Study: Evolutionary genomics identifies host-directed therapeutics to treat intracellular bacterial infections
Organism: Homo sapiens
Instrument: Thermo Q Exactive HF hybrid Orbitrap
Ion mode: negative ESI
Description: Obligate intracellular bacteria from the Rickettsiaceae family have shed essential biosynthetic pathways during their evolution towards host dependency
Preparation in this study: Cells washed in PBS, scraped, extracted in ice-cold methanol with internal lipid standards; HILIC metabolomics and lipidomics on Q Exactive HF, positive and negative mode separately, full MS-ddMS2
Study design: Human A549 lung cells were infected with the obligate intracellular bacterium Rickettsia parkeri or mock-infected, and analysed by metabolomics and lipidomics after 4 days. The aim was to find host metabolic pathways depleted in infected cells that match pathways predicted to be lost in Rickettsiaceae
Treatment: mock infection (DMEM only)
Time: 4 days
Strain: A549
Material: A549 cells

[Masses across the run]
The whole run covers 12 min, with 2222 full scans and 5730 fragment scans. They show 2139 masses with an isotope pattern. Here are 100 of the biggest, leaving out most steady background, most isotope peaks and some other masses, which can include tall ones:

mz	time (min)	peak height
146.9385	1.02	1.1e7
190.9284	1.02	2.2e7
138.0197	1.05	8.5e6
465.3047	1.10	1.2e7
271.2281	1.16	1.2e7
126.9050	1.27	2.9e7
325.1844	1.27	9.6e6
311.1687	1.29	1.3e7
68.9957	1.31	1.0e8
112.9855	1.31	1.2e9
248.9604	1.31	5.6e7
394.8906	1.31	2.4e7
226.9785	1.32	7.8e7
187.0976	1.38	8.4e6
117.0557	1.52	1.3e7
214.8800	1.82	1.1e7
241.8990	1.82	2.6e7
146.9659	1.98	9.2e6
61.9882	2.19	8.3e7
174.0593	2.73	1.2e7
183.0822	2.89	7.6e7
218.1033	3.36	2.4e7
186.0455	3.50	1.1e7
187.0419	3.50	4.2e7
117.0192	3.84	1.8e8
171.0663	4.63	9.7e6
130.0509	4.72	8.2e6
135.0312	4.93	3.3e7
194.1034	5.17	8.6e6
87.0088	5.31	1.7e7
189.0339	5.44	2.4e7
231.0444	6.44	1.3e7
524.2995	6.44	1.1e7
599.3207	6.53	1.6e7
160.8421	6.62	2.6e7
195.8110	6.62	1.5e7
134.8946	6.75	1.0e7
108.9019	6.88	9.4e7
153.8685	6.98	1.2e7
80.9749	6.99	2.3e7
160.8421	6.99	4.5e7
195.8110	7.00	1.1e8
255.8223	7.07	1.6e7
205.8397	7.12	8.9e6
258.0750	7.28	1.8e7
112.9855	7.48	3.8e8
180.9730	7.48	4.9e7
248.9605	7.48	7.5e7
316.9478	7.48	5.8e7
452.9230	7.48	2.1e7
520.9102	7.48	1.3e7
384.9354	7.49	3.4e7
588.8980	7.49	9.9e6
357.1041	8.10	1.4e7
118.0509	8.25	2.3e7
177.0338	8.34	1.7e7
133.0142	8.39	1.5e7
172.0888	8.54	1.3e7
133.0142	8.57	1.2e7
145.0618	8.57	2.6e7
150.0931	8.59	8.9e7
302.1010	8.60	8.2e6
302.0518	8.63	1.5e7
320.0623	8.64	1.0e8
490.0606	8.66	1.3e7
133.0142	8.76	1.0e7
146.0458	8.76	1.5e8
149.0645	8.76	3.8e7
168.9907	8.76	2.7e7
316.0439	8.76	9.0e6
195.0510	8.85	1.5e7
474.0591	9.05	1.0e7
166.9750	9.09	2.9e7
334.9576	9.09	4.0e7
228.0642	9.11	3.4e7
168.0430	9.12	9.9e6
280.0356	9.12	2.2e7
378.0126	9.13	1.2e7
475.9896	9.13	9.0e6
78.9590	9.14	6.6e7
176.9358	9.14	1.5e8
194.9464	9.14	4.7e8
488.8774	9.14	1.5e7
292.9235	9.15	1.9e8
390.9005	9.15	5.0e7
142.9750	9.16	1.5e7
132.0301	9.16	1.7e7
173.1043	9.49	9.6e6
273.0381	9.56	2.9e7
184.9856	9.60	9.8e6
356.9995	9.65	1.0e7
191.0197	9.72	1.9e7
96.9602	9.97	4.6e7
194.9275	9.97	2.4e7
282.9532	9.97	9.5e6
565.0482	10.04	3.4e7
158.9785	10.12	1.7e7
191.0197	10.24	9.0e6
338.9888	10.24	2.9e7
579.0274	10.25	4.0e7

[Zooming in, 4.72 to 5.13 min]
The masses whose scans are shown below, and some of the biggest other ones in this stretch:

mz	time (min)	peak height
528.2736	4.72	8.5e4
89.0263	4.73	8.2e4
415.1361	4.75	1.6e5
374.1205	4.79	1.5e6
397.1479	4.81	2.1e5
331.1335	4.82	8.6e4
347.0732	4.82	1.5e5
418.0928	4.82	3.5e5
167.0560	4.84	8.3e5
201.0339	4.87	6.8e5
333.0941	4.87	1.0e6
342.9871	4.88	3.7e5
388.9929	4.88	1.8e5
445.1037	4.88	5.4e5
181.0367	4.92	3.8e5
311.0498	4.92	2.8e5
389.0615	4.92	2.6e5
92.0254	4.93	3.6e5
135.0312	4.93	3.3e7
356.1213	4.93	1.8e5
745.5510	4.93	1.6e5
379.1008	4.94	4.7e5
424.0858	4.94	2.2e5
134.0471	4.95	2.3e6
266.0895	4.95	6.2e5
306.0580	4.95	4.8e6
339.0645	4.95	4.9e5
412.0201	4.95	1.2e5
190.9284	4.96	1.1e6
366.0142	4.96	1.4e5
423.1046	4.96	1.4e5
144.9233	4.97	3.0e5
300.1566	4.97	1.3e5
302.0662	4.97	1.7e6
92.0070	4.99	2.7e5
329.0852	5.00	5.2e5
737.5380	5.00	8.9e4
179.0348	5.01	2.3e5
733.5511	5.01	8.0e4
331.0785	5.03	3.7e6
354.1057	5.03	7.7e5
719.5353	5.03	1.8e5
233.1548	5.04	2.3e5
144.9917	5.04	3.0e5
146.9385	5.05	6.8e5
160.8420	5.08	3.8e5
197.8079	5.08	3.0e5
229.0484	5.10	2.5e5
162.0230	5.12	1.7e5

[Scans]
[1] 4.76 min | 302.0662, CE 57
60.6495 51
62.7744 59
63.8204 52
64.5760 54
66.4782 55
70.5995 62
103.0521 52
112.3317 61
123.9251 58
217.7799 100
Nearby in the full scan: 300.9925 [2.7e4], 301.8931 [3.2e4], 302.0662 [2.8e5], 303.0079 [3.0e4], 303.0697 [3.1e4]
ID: Best ion formula, uncertain: C10H13ClN5O4-. This ion alone may not settle the call. Much of the strong signal is not assigned to this ion.

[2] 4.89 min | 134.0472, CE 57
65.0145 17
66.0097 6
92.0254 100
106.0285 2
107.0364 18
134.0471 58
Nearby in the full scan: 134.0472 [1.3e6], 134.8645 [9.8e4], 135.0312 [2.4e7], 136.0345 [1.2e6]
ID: The ion is C5H4N5-. This scan alone may not settle the call. Confidence 0.98.
Annotated peaks: 65.0145 = C3HN2- (loss of C2H3N3) | 92.0254 = C4H2N3- (loss of CH2N2) | 107.0364 = C4H3N4- (loss of HCN) | 134.0471 = C5H4N5- (precursor)

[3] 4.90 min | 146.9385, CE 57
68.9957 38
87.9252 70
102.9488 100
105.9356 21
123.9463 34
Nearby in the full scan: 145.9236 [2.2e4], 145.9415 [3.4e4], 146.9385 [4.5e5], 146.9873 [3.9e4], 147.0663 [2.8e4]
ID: Reads as iron adduct ion (FeC2H3O4-). Confidence 0.96.

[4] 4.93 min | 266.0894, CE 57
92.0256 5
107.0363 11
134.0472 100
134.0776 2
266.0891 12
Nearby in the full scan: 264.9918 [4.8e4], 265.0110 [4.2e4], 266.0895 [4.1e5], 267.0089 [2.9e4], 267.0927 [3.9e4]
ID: Elutes with scan 1, and the two masses fit one molecule, C10H13N5O4, as [M+Cl]- there and [M-H]- here. [M-H]- of C10H13N5O4, probably Adenosine, Nc1ncnc2c1ncn2C1OC(CO)C(O)C1O. Confidence 0.78.
Annotated peaks: 92.0256 = C4H2N3- | 107.0363 = C4H3N4- | 134.0472 = C5H4N5- deprotonated adenine | 266.0891 = C10H12N5O4- (precursor)
Chance of each structure for C10H13N5O4 [M-H]-: Adenosine, Nc1ncnc2c1ncn2C1OC(CO)C(O)C1O: 0.78 | not listed: 0.22

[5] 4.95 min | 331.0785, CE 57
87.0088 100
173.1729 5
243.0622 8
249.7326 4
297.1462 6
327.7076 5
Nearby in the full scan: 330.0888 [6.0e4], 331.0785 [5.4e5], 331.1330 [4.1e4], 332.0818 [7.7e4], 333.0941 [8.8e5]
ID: Best ion formula, uncertain: C12H15N2O9-. Confidence 0.72.
Annotated peaks: 87.0088 = C3H3O3- | 243.0622 = C9H11N2O6- (loss of C3H4O3)

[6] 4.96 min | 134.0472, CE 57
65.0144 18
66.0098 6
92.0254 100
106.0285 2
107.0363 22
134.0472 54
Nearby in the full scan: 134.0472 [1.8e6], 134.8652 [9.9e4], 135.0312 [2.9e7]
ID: The ion is C5H4N5-. This scan alone may not settle the call. Confidence 0.98.
Annotated peaks: 65.0144 = C3HN2- (loss of C2H3N3) | 92.0254 = C4H2N3- (loss of CH2N2) | 107.0363 = C4H3N4- (loss of HCN) | 134.0472 = C5H4N5- (precursor)

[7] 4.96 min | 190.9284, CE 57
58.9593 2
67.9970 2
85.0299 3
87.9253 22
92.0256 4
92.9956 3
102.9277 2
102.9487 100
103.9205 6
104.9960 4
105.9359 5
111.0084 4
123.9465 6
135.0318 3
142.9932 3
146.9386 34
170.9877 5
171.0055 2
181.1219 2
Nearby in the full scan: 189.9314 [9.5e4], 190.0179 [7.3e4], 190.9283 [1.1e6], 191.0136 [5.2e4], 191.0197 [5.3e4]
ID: Reads as inorganic or metal-containing ion. Confidence 0.80.

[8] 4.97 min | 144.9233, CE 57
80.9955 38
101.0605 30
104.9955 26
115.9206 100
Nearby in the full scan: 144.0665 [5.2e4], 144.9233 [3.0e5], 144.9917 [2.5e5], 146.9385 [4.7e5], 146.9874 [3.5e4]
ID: Reads as inorganic or metal-containing ion. This scan alone may not settle the call. Confidence 0.78.

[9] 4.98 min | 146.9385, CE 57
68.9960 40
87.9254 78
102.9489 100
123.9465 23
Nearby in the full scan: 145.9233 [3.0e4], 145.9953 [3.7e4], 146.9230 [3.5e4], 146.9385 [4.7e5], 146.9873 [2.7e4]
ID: Reads as iron adduct ion (FeC2H3O4-). Confidence 0.96.

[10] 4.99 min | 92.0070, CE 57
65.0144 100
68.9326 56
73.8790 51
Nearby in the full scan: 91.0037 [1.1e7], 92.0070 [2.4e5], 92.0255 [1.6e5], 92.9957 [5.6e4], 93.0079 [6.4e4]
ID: Best ion formula, uncertain: C2H3O4-. What was isolated is the M+1 isotope of that ion.

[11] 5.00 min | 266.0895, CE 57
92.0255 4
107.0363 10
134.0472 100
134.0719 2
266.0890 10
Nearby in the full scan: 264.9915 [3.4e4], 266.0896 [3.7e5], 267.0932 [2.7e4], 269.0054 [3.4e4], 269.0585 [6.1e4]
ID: This mass peaks at the same time as that of scan 1, and the two masses fit one molecule, C10H13N5O4, as [M+Cl]- there and [M-H]- here. [M-H]- of C10H13N5O4, probably Adenosine, Nc1ncnc2c1ncn2C1OC(CO)C(O)C1O. Confidence 0.78.
Annotated peaks: 107.0363 = C4H3N4- | 134.0472 = C5H4N5- deprotonated adenine | 266.0890 = C10H12N5O4- (precursor)
Chance of each structure for C10H13N5O4 [M-H]-: Adenosine, Nc1ncnc2c1ncn2C1OC(CO)C(O)C1O: 0.78 | not listed: 0.22

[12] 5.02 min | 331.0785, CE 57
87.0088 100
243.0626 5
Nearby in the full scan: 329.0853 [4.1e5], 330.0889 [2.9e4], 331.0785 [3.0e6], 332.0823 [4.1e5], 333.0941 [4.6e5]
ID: Best ion formula, uncertain: C12H15N2O9-. Confidence 0.67.
Annotated peaks: 87.0088 = C3H3O3- | 243.0626 = C9H11N2O6- (loss of C3H4O3)

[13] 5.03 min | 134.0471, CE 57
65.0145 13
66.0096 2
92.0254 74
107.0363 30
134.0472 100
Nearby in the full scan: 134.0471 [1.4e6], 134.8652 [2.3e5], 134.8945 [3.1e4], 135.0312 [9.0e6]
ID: Tentatively Adenine, Nc1nc[nH]c2ncnc1-2 (C5H5N5, [M-H]-). Confidence 0.62. Likely class: Imidazopyrimidines. This scan alone may not settle the call.
Annotated peaks: 65.0145 = C3HN2- (loss of C2H3N3) | 92.0254 = C4H2N3- (loss of CH2N2) | 107.0363 = C4H3N4- (loss of HCN) | 134.0472 = C5H4N5- (precursor)
Chance of each structure for C5H5N5 [M-H]-: Adenine, Nc1nc[nH]c2ncnc1-2: 0.62 | 2-Aminopurine, Nc1ncc2[nH]cnc2n1: 0.06 | not listed: 0.32

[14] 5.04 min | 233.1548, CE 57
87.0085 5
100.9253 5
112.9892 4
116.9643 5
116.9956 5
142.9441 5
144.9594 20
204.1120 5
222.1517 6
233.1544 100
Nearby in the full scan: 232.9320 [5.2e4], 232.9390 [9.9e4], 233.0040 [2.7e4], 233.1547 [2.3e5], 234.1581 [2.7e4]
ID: Best ion formula, uncertain: C15H21O2-.

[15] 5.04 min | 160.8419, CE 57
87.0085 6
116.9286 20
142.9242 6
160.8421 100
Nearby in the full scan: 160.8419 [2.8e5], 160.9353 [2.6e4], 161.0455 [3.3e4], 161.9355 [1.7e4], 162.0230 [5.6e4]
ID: Reads as inorganic or metal-containing ion. This scan alone may not settle the call. Confidence 0.78.

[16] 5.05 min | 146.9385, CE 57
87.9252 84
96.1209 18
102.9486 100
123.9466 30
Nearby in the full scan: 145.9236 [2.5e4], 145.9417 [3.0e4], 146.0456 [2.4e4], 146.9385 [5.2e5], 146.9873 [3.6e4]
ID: Reads as inorganic or metal-containing ion. Confidence 0.80.

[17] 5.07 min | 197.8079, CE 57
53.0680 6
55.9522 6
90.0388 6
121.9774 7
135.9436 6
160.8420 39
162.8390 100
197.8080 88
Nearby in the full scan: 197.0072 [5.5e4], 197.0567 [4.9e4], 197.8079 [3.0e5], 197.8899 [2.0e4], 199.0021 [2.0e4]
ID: Reads as inorganic or metal-containing ion. Confidence 0.65.

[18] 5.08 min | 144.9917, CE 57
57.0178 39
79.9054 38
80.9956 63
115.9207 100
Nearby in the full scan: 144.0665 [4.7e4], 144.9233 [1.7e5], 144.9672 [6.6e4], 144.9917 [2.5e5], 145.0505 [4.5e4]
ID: Best ion formula, uncertain: C3HF4O2-. Much of the strong signal is not assigned to this ion. The spectrum may be mixed.

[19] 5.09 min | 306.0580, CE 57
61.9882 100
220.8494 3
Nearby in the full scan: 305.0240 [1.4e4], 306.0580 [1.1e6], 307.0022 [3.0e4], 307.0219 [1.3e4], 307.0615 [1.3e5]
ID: Candidate ion formulas, none certain: C9H12N3O9- 0.77.

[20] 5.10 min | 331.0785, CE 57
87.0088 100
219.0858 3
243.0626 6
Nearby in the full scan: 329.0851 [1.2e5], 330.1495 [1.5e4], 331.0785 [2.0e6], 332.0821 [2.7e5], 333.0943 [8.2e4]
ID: Best ion formula, uncertain: C12H15N2O9-. This scan alone may not settle the call. Confidence 0.71.
Annotated peaks: 87.0088 = C3H3O3- | 243.0626 = C9H11N2O6- (loss of C3H4O3)

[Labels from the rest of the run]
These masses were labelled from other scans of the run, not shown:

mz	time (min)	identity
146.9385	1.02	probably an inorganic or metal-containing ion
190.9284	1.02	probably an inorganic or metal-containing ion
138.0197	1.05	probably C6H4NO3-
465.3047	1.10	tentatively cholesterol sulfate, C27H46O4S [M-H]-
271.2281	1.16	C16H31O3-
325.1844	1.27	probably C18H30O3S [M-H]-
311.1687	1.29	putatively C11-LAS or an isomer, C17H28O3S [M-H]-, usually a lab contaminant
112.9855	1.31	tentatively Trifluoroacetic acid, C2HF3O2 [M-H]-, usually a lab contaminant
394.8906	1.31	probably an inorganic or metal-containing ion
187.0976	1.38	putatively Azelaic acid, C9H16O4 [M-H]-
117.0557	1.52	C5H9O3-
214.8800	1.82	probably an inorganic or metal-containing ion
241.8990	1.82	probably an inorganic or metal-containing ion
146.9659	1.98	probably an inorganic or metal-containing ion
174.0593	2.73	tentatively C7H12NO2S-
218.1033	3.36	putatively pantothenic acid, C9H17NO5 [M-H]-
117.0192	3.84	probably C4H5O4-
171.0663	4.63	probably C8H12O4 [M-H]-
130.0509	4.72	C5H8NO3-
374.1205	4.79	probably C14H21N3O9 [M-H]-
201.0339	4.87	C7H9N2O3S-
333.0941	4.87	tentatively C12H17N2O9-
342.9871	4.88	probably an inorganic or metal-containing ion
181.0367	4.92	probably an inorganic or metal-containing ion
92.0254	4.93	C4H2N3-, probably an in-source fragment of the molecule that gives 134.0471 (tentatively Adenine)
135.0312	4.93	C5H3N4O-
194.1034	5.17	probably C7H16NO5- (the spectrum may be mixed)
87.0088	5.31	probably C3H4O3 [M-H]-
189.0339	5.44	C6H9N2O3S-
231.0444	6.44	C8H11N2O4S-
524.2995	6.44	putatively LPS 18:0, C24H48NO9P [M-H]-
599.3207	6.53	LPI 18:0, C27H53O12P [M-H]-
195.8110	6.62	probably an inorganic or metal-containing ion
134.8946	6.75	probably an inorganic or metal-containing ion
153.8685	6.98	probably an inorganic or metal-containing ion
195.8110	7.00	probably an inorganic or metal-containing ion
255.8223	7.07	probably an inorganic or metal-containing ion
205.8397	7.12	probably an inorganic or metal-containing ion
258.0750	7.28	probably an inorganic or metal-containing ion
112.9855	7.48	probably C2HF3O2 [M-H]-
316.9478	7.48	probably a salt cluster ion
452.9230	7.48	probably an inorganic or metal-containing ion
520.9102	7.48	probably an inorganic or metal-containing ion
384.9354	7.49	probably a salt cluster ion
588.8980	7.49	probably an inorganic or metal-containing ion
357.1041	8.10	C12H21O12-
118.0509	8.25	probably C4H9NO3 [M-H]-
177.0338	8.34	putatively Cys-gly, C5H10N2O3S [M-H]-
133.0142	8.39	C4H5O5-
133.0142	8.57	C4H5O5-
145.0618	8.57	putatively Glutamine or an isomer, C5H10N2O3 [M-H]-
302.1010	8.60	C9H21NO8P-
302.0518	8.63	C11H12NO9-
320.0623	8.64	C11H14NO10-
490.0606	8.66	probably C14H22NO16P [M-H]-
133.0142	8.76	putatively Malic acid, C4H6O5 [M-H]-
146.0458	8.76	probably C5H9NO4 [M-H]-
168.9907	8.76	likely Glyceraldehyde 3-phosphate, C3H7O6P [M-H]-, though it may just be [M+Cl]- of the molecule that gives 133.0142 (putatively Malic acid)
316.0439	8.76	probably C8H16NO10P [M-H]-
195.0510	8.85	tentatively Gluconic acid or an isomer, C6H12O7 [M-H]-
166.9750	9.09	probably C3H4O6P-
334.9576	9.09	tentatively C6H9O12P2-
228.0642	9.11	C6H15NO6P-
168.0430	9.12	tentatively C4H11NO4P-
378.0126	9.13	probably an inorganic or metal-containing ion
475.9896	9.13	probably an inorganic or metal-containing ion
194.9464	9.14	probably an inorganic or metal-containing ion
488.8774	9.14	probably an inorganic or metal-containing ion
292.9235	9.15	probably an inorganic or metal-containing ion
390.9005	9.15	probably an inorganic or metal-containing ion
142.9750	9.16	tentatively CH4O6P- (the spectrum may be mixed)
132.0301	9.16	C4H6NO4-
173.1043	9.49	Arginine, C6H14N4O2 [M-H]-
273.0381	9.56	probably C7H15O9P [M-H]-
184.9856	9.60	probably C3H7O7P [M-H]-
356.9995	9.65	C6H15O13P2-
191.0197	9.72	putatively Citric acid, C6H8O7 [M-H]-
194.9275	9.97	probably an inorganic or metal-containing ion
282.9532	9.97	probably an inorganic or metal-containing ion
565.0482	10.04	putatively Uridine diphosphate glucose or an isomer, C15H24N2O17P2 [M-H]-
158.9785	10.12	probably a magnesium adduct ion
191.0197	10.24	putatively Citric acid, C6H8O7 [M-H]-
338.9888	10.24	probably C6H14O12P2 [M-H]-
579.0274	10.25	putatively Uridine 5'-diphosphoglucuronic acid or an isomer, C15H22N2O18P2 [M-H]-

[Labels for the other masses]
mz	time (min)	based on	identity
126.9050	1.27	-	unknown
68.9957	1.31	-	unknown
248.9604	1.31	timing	probably [2M+Na-2H]- of the molecule that gives 112.9855 (tentatively Trifluoroacetic acid), usually a lab contaminant
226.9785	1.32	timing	probably [2M-H]- of the molecule that gives 112.9855 (tentatively Trifluoroacetic acid), usually a lab contaminant
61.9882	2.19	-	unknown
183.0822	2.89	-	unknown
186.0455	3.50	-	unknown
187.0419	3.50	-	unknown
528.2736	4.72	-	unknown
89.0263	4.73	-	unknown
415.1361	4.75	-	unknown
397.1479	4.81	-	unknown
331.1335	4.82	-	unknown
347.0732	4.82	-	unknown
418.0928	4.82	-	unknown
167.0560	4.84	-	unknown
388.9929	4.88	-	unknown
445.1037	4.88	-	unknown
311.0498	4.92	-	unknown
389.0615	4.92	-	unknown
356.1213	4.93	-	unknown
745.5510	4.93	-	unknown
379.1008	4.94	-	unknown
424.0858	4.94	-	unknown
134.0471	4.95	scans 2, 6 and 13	tentatively Adenine, C5H5N5 [M-H]-
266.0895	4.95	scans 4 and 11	likely Adenosine, C10H13N5O4 [M-H]-
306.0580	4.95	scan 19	unknown
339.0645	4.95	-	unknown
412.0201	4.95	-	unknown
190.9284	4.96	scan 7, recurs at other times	probably an inorganic or metal-containing ion (perhaps background, or a peak's tail)
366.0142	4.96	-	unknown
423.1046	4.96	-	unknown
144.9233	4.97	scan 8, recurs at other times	probably an inorganic or metal-containing ion (perhaps background, or a peak's tail)
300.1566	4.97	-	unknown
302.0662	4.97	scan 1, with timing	probably [M+Cl]- of the molecule that gives 266.0895 (likely Adenosine)
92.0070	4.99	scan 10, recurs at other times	perhaps an isotope peak of C2H3O4- (perhaps background, or a peak's tail)
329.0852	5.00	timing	probably [M+NO3]- of the molecule that gives 266.0895 (likely Adenosine)
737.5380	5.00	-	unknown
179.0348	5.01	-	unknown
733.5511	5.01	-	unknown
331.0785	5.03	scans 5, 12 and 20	tentatively C12H15N2O9-
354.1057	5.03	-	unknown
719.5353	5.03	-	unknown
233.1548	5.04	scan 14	tentatively C15H21O2-
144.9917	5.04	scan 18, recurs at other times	tentatively C3HF4O2- (the spectrum may be mixed) (perhaps background, or a peak's tail)
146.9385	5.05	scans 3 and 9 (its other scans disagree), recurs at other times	probably an iron adduct ion (perhaps background, or a peak's tail)
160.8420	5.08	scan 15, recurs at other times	probably an inorganic or metal-containing ion (perhaps background, or a peak's tail)
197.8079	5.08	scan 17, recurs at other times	probably an inorganic or metal-containing ion (perhaps background, or a peak's tail)
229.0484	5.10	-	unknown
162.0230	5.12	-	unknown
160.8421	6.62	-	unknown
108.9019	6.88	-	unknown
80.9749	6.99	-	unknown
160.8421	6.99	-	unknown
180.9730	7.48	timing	probably [M-H+HCOONa]- of the molecule that gives 112.9855 (C2HF3O2)
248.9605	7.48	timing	probably [2M+Na-2H]- of the molecule that gives 112.9855 (C2HF3O2)
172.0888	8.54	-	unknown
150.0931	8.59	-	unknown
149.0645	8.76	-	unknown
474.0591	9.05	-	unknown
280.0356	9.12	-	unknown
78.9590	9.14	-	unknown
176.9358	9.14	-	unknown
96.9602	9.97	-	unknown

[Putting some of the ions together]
- At 1.31 min, 3 masses probably come from one molecule, tentatively Trifluoroacetic acid (C2HF3O2), usually a lab contaminant: 112.9855 [M-H]-, 226.9785 [2M-H]- and 248.9604 [2M+Na-2H]-.
- At 4.95 min, 3 masses probably come from one molecule, likely Adenosine (C10H13N5O4): 266.0895 [M-H]-, 302.0662 [M+Cl]- and 329.0852 [M+NO3]-.
- At 4.95 min, 2 masses probably come from one molecule, tentatively Adenine (C5H5N5): 134.0471 [M-H]- and 92.0254 fragment.
- At 7.48 min, 3 masses probably come from one molecule, C2HF3O2: 112.9855 [M-H]-, 180.9730 [M-H+HCOONa]- and 248.9605 [2M+Na-2H]-.